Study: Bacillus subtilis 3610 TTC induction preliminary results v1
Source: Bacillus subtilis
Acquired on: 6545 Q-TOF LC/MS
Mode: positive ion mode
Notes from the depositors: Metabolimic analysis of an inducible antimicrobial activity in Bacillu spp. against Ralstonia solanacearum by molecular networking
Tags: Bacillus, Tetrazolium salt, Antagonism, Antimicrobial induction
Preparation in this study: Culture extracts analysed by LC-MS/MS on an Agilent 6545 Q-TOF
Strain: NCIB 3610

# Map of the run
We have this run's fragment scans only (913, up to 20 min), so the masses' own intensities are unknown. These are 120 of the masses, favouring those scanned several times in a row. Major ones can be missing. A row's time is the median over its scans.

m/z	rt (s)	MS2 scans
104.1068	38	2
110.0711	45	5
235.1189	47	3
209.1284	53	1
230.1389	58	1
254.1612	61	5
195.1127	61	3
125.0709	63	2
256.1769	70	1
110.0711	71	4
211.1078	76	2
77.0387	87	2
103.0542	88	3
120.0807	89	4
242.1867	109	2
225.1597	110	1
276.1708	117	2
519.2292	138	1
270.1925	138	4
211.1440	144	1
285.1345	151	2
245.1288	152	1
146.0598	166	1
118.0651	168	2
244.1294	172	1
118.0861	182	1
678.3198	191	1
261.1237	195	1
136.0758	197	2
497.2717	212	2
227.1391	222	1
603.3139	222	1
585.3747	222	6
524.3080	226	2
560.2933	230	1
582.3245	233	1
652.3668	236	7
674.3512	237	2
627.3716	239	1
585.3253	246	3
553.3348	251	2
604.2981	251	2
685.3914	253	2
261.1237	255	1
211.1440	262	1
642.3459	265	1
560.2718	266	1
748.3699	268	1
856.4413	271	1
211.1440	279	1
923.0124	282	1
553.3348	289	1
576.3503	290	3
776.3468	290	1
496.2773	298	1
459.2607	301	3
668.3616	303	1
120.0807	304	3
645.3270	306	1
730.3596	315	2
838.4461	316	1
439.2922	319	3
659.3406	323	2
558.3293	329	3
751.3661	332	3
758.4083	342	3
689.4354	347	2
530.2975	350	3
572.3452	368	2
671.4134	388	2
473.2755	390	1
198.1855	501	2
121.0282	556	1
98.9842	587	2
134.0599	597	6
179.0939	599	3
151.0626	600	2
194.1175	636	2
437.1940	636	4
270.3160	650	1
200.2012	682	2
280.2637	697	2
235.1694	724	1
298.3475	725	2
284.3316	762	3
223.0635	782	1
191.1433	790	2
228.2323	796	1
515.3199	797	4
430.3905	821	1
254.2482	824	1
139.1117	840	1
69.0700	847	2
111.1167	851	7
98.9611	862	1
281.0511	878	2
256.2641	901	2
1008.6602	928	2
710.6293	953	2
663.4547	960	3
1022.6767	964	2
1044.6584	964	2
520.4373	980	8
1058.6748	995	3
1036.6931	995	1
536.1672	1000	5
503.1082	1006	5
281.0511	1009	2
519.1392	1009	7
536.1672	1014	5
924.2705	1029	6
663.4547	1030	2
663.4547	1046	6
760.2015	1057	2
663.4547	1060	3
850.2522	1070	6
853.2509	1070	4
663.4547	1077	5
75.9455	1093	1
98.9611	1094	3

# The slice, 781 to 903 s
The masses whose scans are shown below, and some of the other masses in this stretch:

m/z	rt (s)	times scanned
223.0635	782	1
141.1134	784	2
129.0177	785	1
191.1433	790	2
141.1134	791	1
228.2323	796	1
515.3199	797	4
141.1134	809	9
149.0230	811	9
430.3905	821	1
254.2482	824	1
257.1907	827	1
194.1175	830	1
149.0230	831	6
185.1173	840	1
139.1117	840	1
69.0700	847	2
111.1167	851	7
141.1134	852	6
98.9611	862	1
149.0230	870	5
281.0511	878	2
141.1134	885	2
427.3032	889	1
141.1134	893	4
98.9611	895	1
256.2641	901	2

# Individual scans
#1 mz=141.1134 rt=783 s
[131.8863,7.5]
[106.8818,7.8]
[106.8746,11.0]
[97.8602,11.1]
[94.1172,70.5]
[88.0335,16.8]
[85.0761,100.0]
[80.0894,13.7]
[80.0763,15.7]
Tentatively Methenamine, C1N2CN3CN1CN(C2)C3 (C6H12N4, [M+H]+). Some main peaks are unassigned, so the spectrum may be mixed.

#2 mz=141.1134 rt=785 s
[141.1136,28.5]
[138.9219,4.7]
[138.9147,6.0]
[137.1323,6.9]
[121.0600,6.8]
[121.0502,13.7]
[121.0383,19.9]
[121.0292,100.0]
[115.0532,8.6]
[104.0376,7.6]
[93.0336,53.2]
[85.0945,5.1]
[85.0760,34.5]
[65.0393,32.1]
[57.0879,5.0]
Best ion formula, uncertain: C6H13N4+. Some main peaks are unassigned, so the spectrum may be mixed.

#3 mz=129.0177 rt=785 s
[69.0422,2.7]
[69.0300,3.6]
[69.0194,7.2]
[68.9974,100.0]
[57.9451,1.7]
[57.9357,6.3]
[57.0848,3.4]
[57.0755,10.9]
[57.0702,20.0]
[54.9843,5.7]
Losses from the precursor: C2H4O2 to 68.9974. The ion is C5H5O4+. This scan alone may not settle the call. Estimated probability 0.93.

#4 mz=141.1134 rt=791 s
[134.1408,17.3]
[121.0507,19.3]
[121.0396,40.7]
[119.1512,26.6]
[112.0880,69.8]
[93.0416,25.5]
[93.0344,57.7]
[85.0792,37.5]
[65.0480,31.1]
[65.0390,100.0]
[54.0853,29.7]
Tentatively Methenamine, C1N2CN3CN1CN(C2)C3 (C6H12N4, [M+H]+). Some main peaks are unassigned, so the spectrum may be mixed.

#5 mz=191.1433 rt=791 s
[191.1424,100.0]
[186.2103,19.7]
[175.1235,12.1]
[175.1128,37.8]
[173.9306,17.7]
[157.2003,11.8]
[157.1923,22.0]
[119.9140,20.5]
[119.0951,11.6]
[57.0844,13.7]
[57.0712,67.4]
Best ion formula, uncertain: C13H19O+. This scan alone may not settle the call.

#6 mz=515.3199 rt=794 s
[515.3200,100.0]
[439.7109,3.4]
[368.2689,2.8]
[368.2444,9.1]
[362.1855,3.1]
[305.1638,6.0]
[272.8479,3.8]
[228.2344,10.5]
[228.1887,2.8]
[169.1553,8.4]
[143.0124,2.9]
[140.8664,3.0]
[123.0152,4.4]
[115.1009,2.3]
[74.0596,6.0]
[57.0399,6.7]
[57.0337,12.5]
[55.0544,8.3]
Not annotated.

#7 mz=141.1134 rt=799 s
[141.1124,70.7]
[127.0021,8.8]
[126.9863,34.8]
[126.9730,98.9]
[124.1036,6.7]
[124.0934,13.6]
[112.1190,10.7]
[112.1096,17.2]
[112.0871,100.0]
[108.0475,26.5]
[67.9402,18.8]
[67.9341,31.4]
Tentatively Methenamine, C1N2CN3CN1CN(C2)C3 (C6H12N4, [M+H]+). Some main peaks are unassigned, so the spectrum may be mixed.

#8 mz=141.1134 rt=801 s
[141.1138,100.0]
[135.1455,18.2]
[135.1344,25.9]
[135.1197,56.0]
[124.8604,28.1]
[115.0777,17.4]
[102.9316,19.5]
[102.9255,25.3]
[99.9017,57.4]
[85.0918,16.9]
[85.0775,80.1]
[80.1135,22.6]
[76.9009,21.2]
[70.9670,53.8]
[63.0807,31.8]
Ion C6H13N4+, likely [M+H]+ of C6H12N4; structure open. Some main peaks are unassigned, so the spectrum may be mixed.

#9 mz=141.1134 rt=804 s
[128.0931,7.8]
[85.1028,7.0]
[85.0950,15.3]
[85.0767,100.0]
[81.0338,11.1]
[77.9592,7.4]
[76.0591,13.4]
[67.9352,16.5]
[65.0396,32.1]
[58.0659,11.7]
Tentatively Methenamine, C1N2CN3CN1CN(C2)C3 (C6H12N4, [M+H]+). This scan alone may not settle the call. Estimated probability 0.51.
Ranked candidates for C6H12N4 [M+H]+: Methenamine, C1N2CN3CN1CN(C2)C3 0.51 | something else 0.49

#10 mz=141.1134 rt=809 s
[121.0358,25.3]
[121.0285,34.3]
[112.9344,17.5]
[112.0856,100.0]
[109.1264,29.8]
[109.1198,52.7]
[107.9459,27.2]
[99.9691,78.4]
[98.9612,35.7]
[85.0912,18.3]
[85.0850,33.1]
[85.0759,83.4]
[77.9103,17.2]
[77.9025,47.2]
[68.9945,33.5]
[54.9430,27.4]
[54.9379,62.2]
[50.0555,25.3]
The ion is C6H13N4+. Some main peaks are unassigned, so the spectrum may be mixed.

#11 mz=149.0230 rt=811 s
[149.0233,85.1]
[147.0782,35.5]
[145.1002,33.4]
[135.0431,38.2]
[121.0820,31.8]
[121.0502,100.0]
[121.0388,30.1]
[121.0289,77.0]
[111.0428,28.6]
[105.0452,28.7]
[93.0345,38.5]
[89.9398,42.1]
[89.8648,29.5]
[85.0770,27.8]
Losses from the precursor: CO to 121.0289. Best ion formula, uncertain: C8H5O3+. Some main peaks are unassigned, so the spectrum may be mixed.

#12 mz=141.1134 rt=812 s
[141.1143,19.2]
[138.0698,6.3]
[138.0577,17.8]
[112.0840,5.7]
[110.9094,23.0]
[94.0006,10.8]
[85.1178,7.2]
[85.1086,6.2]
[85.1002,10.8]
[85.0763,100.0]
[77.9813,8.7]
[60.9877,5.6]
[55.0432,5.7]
Tentatively Methenamine, C1N2CN3CN1CN(C2)C3 or a related isomer (C6H12N4, [M+H]+). Estimated probability 0.67.
Ranked candidates for C6H12N4 [M+H]+: Methenamine, C1N2CN3CN1CN(C2)C3 0.44 | 1,3,5,7-tetrazatricyclo[5.1.1.13,5]decane, C1N2CN1CN1CN(C1)C2 0.07 | N=C1C(N)CN2CCCN12 0.03 | something else 0.46

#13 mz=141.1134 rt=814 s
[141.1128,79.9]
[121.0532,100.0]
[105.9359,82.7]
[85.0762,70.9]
Ion C6H13N4+, likely [M+H]+ of C6H12N4; structure open.

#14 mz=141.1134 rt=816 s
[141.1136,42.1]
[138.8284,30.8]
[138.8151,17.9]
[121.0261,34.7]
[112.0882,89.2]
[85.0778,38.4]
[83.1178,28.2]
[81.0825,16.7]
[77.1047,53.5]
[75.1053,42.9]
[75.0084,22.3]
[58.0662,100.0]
The ion is C6H13N4+. This scan alone may not settle the call. Some main peaks are unassigned, so the spectrum may be mixed.

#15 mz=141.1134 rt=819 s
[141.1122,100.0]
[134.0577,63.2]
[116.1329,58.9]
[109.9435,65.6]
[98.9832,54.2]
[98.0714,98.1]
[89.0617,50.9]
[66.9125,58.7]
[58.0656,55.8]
Tentatively Methenamine, C1N2CN3CN1CN(C2)C3 (C6H12N4, [M+H]+). Some main peaks are unassigned, so the spectrum may be mixed.

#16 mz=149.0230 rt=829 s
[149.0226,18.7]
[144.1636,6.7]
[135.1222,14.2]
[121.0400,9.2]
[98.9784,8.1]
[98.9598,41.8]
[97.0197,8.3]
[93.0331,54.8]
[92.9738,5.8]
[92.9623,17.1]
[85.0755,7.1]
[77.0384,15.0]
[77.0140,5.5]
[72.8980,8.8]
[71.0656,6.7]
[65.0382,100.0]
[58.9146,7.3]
The ion is C8H5O3+. Estimated probability 0.99.

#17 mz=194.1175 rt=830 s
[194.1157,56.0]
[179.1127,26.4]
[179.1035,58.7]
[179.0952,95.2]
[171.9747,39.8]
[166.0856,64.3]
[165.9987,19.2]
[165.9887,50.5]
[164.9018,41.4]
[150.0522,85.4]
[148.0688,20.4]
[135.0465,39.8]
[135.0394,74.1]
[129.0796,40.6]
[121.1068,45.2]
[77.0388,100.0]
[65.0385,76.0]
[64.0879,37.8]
Losses from the precursor: C2H4 to 166.0856.

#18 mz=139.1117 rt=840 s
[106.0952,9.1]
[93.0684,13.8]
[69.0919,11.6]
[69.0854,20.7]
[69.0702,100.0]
Ion C9H15O+, likely [M+H]+ of C9H14O; structure open. Estimated probability 0.75.
Ranked candidates: 1-cyclopentylcyclopropane-1-carbaldehyde, O=CC1(C2CCCC2)CC1 as [M+H]+ 0.17 | Ethyl 4-heptenoate, CCC=CCCC(=O)OCC as [M+H-H2O]+ 0.12 | 2-cyclopent-2-en-1-ylbutanal, CCC(C=O)C1C=CCC1 as [M+H]+ 0.04 | 2-cyclopent-3-en-1-ylbutanal, CCC(C=O)C1CC=CC1 as [M+H]+ 0.03 | something else 0.64

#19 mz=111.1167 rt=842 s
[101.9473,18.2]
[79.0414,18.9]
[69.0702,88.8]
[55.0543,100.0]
The ion is C8H15+. Estimated probability 1.00.

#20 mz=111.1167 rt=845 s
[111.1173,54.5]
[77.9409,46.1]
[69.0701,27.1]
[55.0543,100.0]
The ion is C8H15+. Estimated probability 0.99.

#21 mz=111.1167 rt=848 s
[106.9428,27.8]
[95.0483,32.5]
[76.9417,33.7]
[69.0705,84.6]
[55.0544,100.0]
The ion is C8H15+. Estimated probability 1.00.

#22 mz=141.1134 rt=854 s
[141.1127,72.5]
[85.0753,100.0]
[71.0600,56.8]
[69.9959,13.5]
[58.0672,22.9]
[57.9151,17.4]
The ion is C6H13N4+. Estimated probability 1.00.

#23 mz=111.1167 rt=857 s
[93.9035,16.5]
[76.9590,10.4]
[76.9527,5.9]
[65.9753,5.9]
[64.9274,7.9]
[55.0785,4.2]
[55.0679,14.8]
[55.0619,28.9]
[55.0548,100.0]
The ion is C8H15+. Estimated probability 0.94.

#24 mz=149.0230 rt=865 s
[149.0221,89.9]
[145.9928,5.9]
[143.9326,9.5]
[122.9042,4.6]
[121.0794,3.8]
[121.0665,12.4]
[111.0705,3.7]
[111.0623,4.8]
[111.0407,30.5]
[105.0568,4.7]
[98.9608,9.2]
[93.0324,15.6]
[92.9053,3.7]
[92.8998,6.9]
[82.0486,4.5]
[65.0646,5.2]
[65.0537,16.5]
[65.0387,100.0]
The ion is C8H5O3+. Estimated probability 0.99.

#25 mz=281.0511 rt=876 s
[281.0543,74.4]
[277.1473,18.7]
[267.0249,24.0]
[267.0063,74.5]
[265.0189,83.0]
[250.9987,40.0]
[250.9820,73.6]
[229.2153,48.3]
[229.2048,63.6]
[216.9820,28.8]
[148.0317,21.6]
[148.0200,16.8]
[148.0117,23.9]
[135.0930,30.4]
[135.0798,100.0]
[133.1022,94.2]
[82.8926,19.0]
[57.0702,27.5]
No confident match or formula.

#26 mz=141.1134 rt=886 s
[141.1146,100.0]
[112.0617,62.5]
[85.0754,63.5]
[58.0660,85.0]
Ion C6H13N4+, likely [M+H]+ of C6H12N4; structure open. Estimated probability 0.97.
Ranked candidates for C6H12N4 [M+H]+: Methenamine, C1N2CN3CN1CN(C2)C3 0.32 | CN1C(=N)NC2CNC1C2 (in silico) 0.03 | something else 0.65

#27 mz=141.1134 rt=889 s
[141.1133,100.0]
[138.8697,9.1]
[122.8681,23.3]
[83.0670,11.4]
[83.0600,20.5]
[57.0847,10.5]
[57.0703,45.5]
Ion C6H13N4+, likely [M+H]+ of C6H12N4; structure open. Estimated probability 0.93.

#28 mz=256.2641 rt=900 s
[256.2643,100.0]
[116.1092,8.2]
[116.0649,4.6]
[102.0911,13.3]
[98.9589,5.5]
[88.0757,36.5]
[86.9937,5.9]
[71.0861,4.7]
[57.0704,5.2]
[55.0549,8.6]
Tentatively Palmitamide, CCCCCCCCCCCCCCCC(N)=O or a related isomer (C16H33NO, [M+H]+). Estimated probability 0.65.
Ranked candidates for C16H33NO [M+H]+: Palmitamide, CCCCCCCCCCCCCCCC(N)=O 0.47 | something else 0.53

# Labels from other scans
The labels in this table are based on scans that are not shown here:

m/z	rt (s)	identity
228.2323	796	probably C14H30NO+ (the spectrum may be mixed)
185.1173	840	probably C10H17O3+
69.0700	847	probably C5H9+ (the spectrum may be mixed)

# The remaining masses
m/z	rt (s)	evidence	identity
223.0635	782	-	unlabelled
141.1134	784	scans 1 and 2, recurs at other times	tentatively Methenamine, C6H12N4 [M+H]+ (the spectrum may be mixed), usually a lab contaminant (perhaps background, or a peak's tail)
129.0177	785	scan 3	probably C5H5O4+
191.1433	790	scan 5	tentatively C13H19O+
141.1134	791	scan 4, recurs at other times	tentatively Methenamine, C6H12N4 [M+H]+ (the spectrum may be mixed), usually a lab contaminant (perhaps background, or a peak's tail)
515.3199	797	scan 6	unlabelled
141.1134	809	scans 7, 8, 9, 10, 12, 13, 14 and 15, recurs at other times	tentatively Methenamine, C6H12N4 [M+H]+ (the spectrum may be mixed), usually a lab contaminant (perhaps background, or a peak's tail)
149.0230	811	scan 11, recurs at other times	tentatively C8H5O3+ (the spectrum may be mixed) (perhaps background, or a peak's tail)
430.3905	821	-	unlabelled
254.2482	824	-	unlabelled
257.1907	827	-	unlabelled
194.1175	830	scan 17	unlabelled
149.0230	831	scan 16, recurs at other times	C8H5O3+ (perhaps background, or a peak's tail)
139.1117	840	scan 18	probably C9H14O [M+H]+
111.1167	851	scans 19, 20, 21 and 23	C8H15+
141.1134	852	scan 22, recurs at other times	C6H13N4+ (perhaps background, or a peak's tail)
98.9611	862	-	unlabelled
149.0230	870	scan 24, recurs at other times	C8H5O3+ (perhaps background, or a peak's tail)
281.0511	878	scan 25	unlabelled
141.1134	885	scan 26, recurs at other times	probably C6H12N4 [M+H]+ (perhaps background, or a peak's tail)
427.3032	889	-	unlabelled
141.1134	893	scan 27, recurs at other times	probably C6H12N4 [M+H]+ (perhaps background, or a peak's tail)
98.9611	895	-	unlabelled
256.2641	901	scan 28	tentatively Palmitamide or an isomer, C16H33NO [M+H]+, usually a lab contaminant